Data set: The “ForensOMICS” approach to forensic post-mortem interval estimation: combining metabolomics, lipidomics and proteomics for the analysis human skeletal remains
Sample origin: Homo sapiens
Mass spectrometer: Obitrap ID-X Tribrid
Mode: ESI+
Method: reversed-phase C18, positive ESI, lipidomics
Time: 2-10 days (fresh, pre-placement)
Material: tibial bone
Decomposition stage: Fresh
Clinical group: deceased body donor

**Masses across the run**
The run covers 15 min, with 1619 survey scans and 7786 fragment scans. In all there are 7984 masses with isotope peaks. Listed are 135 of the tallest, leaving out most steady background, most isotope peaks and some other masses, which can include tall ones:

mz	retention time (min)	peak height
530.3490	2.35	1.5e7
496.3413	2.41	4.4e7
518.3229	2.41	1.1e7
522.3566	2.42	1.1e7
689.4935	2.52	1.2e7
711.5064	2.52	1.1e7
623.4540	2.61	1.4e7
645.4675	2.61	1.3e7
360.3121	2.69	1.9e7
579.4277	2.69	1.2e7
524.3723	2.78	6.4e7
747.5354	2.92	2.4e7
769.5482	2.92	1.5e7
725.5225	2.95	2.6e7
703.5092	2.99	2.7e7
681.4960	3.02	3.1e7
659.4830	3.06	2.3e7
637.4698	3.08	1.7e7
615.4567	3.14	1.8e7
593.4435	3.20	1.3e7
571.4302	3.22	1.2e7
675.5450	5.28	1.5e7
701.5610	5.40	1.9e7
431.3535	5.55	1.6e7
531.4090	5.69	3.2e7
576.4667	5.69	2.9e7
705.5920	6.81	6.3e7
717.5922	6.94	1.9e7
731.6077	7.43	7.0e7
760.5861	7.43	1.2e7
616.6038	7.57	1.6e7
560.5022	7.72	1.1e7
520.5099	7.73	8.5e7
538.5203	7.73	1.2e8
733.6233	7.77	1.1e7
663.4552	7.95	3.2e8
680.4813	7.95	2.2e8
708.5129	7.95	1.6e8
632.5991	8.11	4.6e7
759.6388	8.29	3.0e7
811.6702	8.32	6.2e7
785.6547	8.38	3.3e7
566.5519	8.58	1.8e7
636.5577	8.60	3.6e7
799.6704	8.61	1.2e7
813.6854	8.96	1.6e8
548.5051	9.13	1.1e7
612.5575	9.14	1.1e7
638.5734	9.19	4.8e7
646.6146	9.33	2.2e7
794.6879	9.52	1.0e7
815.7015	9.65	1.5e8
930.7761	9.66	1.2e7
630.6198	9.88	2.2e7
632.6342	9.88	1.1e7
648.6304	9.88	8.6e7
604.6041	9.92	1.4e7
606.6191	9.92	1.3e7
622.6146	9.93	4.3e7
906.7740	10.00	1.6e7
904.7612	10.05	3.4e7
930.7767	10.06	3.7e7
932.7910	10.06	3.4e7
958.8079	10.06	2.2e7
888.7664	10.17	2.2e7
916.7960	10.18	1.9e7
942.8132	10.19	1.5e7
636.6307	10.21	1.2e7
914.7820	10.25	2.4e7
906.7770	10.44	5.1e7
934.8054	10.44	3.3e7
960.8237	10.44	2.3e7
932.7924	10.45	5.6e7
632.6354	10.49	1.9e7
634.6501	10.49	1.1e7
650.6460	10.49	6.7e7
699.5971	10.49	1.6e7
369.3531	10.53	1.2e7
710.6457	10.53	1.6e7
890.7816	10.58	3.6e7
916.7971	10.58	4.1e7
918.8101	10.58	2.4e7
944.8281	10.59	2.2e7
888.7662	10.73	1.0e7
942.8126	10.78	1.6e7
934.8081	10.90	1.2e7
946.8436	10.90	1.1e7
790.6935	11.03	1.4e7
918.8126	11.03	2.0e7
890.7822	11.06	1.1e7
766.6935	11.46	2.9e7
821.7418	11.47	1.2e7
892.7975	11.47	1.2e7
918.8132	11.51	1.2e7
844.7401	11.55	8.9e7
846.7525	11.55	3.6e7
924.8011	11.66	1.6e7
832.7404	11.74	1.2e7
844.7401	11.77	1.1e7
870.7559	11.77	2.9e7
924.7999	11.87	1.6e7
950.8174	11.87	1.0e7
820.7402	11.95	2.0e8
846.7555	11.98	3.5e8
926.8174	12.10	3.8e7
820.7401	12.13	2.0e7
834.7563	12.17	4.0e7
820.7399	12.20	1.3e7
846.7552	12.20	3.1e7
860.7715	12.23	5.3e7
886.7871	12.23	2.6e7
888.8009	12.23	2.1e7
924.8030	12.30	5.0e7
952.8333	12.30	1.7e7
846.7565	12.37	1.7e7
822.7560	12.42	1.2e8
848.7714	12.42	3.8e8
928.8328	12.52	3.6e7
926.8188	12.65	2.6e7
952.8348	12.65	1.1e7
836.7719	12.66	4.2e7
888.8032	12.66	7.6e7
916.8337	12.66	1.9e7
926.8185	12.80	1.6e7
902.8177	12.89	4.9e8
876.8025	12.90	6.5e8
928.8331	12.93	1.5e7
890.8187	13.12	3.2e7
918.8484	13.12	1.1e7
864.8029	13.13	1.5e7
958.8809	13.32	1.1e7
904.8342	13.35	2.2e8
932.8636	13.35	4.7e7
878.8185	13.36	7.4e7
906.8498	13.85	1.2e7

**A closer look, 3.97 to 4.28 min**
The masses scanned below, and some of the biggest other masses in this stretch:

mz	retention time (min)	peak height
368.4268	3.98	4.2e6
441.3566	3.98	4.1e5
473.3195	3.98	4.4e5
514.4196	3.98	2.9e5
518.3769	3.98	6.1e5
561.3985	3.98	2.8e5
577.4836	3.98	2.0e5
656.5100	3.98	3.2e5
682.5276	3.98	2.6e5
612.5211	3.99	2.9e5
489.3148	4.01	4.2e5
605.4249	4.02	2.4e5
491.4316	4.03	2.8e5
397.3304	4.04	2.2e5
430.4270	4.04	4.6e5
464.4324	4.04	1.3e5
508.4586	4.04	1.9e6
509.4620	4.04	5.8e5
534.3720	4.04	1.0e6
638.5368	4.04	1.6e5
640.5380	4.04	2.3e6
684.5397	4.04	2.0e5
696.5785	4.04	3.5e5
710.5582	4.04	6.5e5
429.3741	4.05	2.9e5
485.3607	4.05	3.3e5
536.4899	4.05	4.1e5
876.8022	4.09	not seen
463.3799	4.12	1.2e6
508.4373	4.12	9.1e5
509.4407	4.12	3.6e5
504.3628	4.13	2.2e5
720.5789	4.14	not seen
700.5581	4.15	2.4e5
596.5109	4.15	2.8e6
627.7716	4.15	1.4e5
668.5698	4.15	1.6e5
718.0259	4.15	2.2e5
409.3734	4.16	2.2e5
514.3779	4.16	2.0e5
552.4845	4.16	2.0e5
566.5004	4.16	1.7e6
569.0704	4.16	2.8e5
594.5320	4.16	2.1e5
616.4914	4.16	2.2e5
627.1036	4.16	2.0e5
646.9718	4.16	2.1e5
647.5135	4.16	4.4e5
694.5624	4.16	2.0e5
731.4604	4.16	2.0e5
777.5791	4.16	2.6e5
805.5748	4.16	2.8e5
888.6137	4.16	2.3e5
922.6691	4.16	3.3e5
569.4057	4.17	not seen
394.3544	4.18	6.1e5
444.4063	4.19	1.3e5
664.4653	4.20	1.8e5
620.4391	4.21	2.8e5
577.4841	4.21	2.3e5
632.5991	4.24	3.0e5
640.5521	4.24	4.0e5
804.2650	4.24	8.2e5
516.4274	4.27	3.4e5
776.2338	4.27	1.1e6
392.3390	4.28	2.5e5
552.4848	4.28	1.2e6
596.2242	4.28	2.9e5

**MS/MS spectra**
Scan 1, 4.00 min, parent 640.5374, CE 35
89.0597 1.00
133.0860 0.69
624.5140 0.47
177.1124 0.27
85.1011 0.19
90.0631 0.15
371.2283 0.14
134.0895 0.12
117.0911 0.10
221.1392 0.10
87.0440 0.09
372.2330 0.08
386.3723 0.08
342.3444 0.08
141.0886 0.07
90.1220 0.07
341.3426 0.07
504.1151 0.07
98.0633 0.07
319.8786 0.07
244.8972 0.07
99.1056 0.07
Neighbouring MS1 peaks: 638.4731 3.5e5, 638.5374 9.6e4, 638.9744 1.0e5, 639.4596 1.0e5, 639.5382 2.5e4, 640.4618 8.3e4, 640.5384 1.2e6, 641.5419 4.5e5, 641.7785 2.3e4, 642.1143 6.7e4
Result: Tentatively CCCCCCCCCCCCCCCCCCOCCOCCOCCOCCOCCOCCOCCOCCO or a related isomer (C34H70O9, [M+NH4]+). Estimated probability 0.52. Likely class: Organooxygen compounds.
Peak formulas, by exact mass: 371.2283 = C16H35O9+; 341.3426 = C22H45O2+; 117.0911 = C6H13O2+; 87.0440 = C4H7O2+; 85.1011 = C6H13+

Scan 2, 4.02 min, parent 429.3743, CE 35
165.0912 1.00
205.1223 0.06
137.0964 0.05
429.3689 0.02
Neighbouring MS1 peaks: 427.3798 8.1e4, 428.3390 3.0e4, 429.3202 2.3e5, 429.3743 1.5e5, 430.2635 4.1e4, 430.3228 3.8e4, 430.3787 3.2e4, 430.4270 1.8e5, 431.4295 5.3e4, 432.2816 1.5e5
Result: Ion C29H49O2+, likely [M+H]+ of C29H48O2; structure open. Estimated probability 0.83. The spectrum may be mixed.
Peak formulas, by exact mass: 429.3689 = C29H49O2+ (precursor); 205.1223 = C13H17O2+; 165.0912 = C10H13O2+; 137.0964 = C9H13O+
Chance of each structure for C29H48O2 [M+H]+: Cc1c(C)c2c(c(C)c1O)CCC(C)(C=CCC(C)CCCC(C)CCCC(C)C)O2 0.19; Cc1c(C)c2c(c(C)c1O)CCC(C)(CCCC(C)CCCC(C)CCC1CC1C)O2 0.05; C=C(C)C(CCC(C)CCCC(C)C)CCC1(C)CCc2c(C)c(O)c(C)c(C)c2O1 0.04; CCCCCCCCCCCCCC=CCC1(C)CCc2c(C)c(O)c(C)c(C)c2O1 0.03; other 0.69

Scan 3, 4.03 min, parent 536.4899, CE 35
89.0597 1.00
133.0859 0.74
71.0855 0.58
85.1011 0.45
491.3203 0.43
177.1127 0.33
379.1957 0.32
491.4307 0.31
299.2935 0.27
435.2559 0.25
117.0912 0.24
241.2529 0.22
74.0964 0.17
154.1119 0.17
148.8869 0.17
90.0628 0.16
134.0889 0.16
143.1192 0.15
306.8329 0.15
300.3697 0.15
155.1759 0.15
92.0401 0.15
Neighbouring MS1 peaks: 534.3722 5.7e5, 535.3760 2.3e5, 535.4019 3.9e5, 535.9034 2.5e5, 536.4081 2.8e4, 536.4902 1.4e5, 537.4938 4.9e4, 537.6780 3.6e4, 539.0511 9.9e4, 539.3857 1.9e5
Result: Ion C30H66NO6+, likely [M+NH4]+ of C30H62O6; structure open. A better scan would help confirm this. Estimated probability 0.79. The spectrum may be mixed.
Peak formulas, by exact mass: 491.4307 = C28H59O6+; 241.2529 = C16H33O+; 117.0912 = C6H13O2+; 85.1011 = C6H13+; 71.0855 = C5H11+
Chance of each structure for C30H62O6 [M+NH4]+: CCCCCCCCCCCCCCCCCCCCOCCOCCOCCOCCOCCO (in silico) 0.14; other 0.86

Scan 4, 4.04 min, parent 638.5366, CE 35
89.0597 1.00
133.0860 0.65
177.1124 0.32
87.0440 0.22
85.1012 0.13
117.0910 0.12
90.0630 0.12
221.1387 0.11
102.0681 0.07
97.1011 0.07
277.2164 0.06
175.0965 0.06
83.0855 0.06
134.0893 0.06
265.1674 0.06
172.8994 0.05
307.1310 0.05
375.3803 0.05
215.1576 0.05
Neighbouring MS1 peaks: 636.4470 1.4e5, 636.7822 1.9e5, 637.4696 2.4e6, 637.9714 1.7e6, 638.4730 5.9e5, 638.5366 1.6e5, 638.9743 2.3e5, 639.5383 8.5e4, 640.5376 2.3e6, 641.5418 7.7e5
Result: Ion formula probably C38H72NO6+. Estimated probability 0.50. The spectrum may be mixed.
Peak formulas, by exact mass: 277.2164 = C18H29O2+; 175.0965 = C8H15O4+; 117.0910 = C6H13O2+; 97.1011 = C7H13+; 87.0440 = C4H7O2+; 85.1012 = C6H13+; 83.0855 = C6H11+

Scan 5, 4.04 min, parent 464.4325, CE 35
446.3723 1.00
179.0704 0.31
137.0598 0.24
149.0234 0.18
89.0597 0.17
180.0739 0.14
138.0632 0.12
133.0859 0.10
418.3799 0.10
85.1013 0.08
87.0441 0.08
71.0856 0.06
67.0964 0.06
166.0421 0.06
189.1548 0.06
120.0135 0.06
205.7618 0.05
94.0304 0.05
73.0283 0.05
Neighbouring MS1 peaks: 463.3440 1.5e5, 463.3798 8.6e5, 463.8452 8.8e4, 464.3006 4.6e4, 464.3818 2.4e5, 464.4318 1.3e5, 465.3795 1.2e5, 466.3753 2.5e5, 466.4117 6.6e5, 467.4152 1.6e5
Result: Fragments with one fitting formula: 89.0597 C4H9O2+, 87.0441 C4H7O2+, 85.1013 C6H13+, 73.0283 C3H5O2+, 71.0856 C5H11+. Possible markers: 89.0597 (polyethylene glycol unit). The spectrum may be mixed.

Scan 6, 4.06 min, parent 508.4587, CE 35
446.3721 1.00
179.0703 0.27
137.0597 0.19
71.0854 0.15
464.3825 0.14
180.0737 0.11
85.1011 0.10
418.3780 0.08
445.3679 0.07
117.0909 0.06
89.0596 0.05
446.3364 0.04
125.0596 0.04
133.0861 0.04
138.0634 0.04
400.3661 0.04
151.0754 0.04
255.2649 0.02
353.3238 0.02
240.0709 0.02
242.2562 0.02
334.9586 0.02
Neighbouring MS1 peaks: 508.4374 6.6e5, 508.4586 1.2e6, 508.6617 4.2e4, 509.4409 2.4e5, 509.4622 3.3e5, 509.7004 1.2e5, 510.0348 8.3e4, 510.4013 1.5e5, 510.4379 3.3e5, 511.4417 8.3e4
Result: Ion formula probably C28H62NO6+. Another ion of the same compound would help confirm this. Some main peaks are unassigned, so the spectrum may be mixed.

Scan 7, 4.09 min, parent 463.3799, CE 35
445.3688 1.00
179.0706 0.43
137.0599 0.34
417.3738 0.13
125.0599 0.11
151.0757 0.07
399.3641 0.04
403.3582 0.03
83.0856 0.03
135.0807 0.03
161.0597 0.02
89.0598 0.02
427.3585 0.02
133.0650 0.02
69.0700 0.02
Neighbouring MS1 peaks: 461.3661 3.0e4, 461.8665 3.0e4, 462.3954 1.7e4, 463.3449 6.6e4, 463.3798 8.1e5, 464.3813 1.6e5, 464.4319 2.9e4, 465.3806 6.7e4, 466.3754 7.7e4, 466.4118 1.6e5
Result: Ion formula probably C29H51O4+. Estimated probability 0.67.
Peak formulas, by exact mass: 445.3688 = C29H49O3+; 417.3738 = C28H49O2+; 179.0706 = C10H11O3+; 151.0757 = C9H11O2+; 137.0599 = C8H9O2+; 125.0599 = C7H9O2+

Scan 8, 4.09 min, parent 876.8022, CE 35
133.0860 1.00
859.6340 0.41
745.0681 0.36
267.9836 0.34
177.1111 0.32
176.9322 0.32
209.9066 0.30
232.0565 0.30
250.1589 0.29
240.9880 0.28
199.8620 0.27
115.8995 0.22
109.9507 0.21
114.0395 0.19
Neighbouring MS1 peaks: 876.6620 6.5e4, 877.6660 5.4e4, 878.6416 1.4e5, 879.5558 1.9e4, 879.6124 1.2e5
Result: Ion formula probably C55H106NO6+. Some main peaks are unassigned, so the spectrum may be mixed.

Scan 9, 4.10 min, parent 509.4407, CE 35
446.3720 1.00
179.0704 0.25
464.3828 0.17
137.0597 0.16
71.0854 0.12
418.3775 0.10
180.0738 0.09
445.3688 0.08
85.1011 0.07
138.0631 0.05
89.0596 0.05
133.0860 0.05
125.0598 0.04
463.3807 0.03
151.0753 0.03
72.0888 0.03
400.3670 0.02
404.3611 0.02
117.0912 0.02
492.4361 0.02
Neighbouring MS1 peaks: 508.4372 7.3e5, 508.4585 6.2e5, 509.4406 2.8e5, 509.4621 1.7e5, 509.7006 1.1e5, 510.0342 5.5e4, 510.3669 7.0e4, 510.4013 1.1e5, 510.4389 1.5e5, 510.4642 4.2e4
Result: Fragments with one fitting formula: 89.0596 C4H9O2+, 85.1011 C6H13+, 71.0854 C5H11+. The spectrum may be mixed.

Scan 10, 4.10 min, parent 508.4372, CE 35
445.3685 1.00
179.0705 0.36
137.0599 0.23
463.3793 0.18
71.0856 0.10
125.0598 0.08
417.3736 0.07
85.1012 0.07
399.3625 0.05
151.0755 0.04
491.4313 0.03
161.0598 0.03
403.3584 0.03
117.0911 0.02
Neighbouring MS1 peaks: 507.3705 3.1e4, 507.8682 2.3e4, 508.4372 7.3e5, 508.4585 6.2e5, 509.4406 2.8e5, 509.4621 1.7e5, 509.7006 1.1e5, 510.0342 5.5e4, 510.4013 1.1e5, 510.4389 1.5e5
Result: Ion formula probably C31H58NO4+. Estimated probability 0.62.
Peak formulas, by exact mass: 463.3793 = C29H51O4+; 445.3685 = C29H49O3+; 417.3736 = C28H49O2+; 399.3625 = C28H47O+; 179.0705 = C10H11O3+; 151.0755 = C9H11O2+; 137.0599 = C8H9O2+; 125.0598 = C7H9O2+; 85.1012 = C6H13+; 71.0856 = C5H11+

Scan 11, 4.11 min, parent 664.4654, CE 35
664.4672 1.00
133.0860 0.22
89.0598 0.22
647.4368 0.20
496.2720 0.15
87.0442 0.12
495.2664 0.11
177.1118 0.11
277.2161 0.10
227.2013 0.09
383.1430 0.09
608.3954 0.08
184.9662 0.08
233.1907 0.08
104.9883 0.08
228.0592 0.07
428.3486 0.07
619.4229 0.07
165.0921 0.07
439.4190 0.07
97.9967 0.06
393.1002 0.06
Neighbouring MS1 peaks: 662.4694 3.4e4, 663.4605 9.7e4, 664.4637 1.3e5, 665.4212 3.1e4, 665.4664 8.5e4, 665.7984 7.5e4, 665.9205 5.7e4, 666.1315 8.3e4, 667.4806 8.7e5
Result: Ion formula probably C34H66NO11+. This spectrum alone may not be enough to confirm it. Estimated probability 0.56.
Peak formulas, by exact mass: 664.4672 = C34H66NO11+ (precursor); 647.4368 = C34H63O11+; 439.4190 = C31H53N+•; 277.2161 = C18H29O2+; 233.1907 = C16H25O+; 227.2013 = C14H27O2+; 177.1118 = C8H17O4+; 165.0921 = C10H13O2+; 89.0598 = C4H9O2+; 87.0442 = C4H7O2+

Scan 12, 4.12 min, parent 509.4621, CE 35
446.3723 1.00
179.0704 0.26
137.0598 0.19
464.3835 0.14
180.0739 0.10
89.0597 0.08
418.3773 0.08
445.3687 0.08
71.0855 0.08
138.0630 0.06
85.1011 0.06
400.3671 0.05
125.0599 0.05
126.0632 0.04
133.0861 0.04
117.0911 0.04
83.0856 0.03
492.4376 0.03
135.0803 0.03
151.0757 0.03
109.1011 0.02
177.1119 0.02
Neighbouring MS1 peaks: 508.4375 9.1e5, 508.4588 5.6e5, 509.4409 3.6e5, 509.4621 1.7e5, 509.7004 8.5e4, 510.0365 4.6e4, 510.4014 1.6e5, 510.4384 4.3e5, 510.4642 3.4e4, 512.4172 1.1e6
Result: Fragments with one fitting formula: 89.0597 C4H9O2+, 85.1011 C6H13+, 71.0855 C5H11+. The spectrum may be mixed.

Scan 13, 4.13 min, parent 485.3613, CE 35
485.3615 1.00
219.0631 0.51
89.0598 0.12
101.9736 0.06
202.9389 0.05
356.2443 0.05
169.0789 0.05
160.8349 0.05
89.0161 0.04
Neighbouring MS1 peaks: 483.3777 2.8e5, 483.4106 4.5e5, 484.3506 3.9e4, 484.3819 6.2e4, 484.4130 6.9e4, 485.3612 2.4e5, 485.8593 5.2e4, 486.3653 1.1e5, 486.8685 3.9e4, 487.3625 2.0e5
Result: Ion formula probably C29H50NaO4+. Another ion of the same compound would help confirm this. Estimated probability 0.83.
Peak formulas, by exact mass: 485.3615 = C29H50NaO4+ (precursor); 219.0631 = C10H12NaO4+

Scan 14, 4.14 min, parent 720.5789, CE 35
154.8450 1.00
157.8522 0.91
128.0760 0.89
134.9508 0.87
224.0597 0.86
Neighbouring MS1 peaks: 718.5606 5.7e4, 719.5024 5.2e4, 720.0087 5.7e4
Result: Ion formula probably C43H78NO7+. A better scan would help confirm this. Some main peaks are unassigned, so the spectrum may be mixed.

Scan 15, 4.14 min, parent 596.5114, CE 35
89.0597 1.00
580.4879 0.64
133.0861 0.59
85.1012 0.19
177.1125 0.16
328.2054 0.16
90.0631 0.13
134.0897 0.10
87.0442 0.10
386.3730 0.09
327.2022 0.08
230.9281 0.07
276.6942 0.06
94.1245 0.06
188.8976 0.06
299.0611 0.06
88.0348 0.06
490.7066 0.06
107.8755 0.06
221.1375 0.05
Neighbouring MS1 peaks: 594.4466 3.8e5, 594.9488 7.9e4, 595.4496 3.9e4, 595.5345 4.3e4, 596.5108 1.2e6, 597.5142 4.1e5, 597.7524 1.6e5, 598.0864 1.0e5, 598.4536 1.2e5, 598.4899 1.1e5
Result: Tentatively CCCCCCCCCCCCCCCCCCOCCOCCOCCOCCOCCOCCOCCO or a related isomer (C32H66O8, [M+NH4]+). Estimated probability 0.51. Likely class: Organooxygen compounds.
Peak formulas, by exact mass: 327.2022 = C14H31O8+; 87.0442 = C4H7O2+; 85.1012 = C6H13+
Chance of each structure for C32H66O8 [M+NH4]+: CCCCCCCCCCCCCCCCCCOCCOCCOCCOCCOCCOCCOCCO 0.32; other 0.68

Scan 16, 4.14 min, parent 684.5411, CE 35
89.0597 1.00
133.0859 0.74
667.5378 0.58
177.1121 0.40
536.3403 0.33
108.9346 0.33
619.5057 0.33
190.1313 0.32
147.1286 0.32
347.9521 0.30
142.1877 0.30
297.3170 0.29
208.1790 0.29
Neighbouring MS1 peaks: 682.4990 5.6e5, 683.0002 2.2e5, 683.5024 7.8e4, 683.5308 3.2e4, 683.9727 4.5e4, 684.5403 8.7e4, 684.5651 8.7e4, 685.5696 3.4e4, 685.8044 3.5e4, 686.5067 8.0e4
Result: Ion formula probably C39H74NO8+. A better scan would help confirm this. The spectrum may be mixed.

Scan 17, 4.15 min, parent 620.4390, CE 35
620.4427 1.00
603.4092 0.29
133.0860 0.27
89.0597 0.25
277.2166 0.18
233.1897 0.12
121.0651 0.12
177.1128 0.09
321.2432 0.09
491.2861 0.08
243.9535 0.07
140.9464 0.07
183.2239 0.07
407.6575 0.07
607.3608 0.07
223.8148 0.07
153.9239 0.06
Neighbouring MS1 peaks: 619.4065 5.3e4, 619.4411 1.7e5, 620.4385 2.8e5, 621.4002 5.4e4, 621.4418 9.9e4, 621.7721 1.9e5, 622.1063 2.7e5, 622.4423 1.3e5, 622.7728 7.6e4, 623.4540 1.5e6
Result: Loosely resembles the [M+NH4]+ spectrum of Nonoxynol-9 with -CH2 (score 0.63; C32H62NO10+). Fragments with one fitting formula: 121.0651 C8H9O+, 89.0597 C4H9O2+. Possible markers: 89.0597 (polyethylene glycol unit).

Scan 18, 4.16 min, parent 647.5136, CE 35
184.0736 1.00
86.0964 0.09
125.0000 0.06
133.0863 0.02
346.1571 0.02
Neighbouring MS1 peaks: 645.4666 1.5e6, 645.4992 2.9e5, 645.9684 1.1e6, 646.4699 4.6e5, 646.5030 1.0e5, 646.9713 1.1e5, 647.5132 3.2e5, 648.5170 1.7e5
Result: SM 30:1;O2, C35H71N2O6P, [M+H]+; sphingomyelin by its class-specific fragments.
Peak formulas, by exact mass: 184.0736 = C5H15NO4P+; 125.0000 = C2H6O4P+; 86.0964 = C5H12N+

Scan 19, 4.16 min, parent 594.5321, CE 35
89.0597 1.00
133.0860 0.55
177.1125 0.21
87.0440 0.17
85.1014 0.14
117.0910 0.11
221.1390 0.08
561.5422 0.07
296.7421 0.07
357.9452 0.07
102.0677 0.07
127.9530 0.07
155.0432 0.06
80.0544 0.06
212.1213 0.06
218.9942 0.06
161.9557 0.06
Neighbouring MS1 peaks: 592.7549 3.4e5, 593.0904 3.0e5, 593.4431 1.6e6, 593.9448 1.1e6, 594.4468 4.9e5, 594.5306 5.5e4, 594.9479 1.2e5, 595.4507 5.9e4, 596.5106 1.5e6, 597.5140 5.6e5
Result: Ion C33H72NO7+, likely [M+NH4]+ of C33H68O7; structure open. Estimated probability 0.88. Likely class: Organooxygen compounds. The spectrum may be mixed.
Peak formulas, by exact mass: 117.0910 = C6H13O2+; 87.0440 = C4H7O2+; 85.1014 = C6H13+
Chance of each structure for C33H68O7 [M+NH4]+: CCCCCCCCCCCCCCCCCCCCCOCCOCCOCCOCCOCCOCCO (in silico) 0.20; other 0.80

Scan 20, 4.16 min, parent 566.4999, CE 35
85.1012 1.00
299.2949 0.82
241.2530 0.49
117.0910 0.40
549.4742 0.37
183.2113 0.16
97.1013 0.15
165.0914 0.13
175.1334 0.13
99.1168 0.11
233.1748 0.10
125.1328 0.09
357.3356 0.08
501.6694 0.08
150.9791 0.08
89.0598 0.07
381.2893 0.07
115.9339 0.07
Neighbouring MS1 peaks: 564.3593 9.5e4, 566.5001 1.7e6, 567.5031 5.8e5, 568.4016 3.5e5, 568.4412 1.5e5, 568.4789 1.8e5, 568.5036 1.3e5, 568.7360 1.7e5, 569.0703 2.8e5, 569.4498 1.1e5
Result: Ion C31H68NO7+, likely [M+NH4]+ of C31H64O7; structure open. Estimated probability 0.93. Likely class: Organooxygen compounds.
Peak formulas, by exact mass: 549.4742 = C31H65O7+; 299.2949 = C19H39O2+; 241.2530 = C16H33O+; 233.1748 = C12H25O4+; 183.2113 = C13H27+; 175.1334 = C9H19O3+; 165.0914 = C10H13O2+; 125.1328 = C9H17+; 117.0910 = C6H13O2+; 99.1168 = C7H15+; 97.1013 = C7H13+; 85.1012 = C6H13+
Chance of each structure for C31H64O7 [M+NH4]+: CCCCCCCCCCCCCOCC(C)OCC(C)OCC(C)OCC(C)OCC(C)OCC(C)O (in silico) 0.18; other 0.82

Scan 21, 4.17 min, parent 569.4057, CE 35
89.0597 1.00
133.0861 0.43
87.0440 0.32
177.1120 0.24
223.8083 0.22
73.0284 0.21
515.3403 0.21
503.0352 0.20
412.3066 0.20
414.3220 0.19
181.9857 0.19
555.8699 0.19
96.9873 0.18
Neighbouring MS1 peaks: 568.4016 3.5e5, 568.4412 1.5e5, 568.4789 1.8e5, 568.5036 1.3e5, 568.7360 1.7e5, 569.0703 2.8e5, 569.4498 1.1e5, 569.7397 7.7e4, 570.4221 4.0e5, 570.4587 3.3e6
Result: Fragments with one fitting formula: 89.0597 C4H9O2+, 87.0440 C4H7O2+, 73.0284 C3H5O2+. Possible markers: 89.0597 (polyethylene glycol unit).

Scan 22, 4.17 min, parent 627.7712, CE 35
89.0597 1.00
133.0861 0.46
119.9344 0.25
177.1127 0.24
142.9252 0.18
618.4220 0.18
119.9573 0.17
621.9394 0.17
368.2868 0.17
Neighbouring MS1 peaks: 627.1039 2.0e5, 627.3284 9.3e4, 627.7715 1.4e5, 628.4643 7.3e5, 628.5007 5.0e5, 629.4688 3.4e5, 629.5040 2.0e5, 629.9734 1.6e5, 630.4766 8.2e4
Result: Fragments with one fitting formula: 89.0597 C4H9O2+. Possible markers: 89.0597 (polyethylene glycol unit).

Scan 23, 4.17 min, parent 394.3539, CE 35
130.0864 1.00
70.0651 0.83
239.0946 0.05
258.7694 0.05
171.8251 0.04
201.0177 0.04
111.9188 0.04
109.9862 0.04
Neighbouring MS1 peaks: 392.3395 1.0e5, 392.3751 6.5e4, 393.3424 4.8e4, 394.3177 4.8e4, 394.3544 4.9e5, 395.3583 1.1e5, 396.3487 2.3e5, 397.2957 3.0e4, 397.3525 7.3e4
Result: Fragments with one fitting formula: 130.0864 C6H12NO2+, 70.0651 C4H8N+. Possible markers: 70.0651 (proline immonium).

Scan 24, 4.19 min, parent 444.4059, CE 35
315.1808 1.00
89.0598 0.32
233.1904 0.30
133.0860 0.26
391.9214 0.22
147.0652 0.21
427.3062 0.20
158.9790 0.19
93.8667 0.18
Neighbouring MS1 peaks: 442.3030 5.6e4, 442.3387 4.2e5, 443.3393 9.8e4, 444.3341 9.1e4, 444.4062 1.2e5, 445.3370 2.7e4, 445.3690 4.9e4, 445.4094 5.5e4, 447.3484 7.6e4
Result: Ion formula probably C26H54NO4+. This spectrum alone may not be enough to confirm it.

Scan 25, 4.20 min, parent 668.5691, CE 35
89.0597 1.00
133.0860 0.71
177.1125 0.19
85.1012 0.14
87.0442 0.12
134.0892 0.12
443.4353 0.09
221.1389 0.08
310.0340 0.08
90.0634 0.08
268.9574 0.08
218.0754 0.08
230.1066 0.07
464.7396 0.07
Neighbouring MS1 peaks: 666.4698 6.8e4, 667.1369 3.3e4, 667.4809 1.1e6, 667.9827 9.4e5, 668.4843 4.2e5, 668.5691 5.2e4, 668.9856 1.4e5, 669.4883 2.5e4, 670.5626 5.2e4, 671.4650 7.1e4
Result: Ion C36H78NO9+, likely [M+NH4]+ of C36H74O9; structure open. Estimated probability 0.83. The spectrum may be mixed.
Peak formulas, by exact mass: 87.0442 = C4H7O2+; 85.1012 = C6H13+
Chance of each structure for C36H74O9 [M+NH4]+: CCCCCCCCCCOCCOCCOCCOCCOCCOCCOCCOCCOCCCCCCCCCC 0.26; CCCCCCCCCCCCCCCCCCCCOCCOCCOCCOCCOCCOCCOCCOCCO (in silico) 0.07; other 0.67

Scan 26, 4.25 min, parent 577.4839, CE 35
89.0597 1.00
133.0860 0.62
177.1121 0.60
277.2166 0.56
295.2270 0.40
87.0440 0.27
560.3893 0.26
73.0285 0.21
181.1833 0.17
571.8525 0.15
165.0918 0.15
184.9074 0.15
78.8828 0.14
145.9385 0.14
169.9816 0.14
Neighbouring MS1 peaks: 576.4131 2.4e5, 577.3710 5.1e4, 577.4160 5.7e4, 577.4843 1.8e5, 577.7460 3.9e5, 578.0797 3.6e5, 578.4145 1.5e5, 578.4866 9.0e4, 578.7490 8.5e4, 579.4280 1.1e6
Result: Fragments with one fitting formula: 89.0597 C4H9O2+, 87.0440 C4H7O2+, 73.0285 C3H5O2+. Possible markers: 89.0597 (polyethylene glycol unit). The spectrum may be mixed.

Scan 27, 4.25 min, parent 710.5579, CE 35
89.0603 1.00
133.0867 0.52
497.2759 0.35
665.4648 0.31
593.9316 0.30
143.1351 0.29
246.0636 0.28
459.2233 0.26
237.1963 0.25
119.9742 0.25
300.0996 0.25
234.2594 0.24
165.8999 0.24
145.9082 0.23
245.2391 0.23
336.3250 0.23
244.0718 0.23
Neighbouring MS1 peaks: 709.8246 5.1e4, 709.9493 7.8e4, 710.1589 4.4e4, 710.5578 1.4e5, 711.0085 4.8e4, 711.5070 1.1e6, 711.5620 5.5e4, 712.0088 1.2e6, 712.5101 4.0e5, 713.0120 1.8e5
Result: Ion formula probably C41H76NO8+. Some main peaks are unassigned, so the spectrum may be mixed. The spectrum may be mixed.

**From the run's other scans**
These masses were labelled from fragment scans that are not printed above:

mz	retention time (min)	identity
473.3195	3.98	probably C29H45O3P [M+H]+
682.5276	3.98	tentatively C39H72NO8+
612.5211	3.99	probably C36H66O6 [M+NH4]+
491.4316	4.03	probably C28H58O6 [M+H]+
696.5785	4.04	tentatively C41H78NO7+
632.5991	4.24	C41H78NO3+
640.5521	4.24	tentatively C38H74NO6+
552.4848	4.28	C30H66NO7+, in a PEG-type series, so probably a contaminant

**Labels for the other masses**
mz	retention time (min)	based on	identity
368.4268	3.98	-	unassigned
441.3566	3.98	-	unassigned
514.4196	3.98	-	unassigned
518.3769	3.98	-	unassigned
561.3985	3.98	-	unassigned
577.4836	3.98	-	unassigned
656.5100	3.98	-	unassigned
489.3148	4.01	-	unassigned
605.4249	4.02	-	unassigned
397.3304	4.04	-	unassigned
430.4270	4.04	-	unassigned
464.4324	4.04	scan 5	unassigned
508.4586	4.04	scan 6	tentatively C28H62NO6+ (the spectrum may be mixed), in a PEG-type series, so probably a contaminant
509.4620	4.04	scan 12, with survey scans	probably an isotope peak of 508.4586
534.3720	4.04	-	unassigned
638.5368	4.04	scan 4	tentatively C38H72NO6+ (the spectrum may be mixed)
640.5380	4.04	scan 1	tentatively CCCCCCCCCCCCCCCCCCOCCOCCOCCOCCOCCOCCOCCOCCO or an isomer, C34H70O9 [M+NH4]+, usually a lab contaminant
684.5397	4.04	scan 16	tentatively C39H74NO8+ (the spectrum may be mixed)
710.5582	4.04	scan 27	tentatively C41H76NO8+ (the spectrum may be mixed)
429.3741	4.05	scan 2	probably C29H48O2 [M+H]+ (the spectrum may be mixed)
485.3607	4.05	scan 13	tentatively C29H50NaO4+
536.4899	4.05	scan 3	probably C30H62O6 [M+NH4]+ (the spectrum may be mixed)
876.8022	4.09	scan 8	tentatively C55H106NO6+ (the spectrum may be mixed) (not in the survey scan, so doubtful)
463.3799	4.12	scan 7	tentatively C29H51O4+
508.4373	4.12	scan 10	tentatively C31H58NO4+
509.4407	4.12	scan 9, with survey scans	probably an isotope peak of 508.4373
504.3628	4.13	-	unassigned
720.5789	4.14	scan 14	tentatively C43H78NO7+ (the spectrum may be mixed) (not in the survey scan, so doubtful)
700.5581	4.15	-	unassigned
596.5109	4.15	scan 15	tentatively CCCCCCCCCCCCCCCCCCOCCOCCOCCOCCOCCOCCOCCO or an isomer, C32H66O8 [M+NH4]+, usually a lab contaminant
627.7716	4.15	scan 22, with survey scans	probably an isotope peak of 627.1036
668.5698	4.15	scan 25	probably C36H74O9 [M+NH4]+ (the spectrum may be mixed)
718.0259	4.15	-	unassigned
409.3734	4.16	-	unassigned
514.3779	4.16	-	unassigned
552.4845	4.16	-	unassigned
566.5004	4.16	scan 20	probably C31H64O7 [M+NH4]+
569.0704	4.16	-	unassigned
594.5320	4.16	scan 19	probably C33H68O7 [M+NH4]+ (the spectrum may be mixed)
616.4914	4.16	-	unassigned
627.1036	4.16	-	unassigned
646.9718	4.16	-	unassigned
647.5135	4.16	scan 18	SM 30:1;O2, C35H71N2O6P [M+H]+
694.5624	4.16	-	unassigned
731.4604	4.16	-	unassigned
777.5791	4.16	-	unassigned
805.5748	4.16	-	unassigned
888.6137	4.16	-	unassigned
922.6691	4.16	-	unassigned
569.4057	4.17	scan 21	unassigned
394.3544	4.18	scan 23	unassigned
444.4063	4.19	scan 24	tentatively C26H54NO4+
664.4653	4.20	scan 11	tentatively C34H66NO11+
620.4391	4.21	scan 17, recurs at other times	unassigned (perhaps background, or a peak's tail)
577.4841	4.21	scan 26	unassigned
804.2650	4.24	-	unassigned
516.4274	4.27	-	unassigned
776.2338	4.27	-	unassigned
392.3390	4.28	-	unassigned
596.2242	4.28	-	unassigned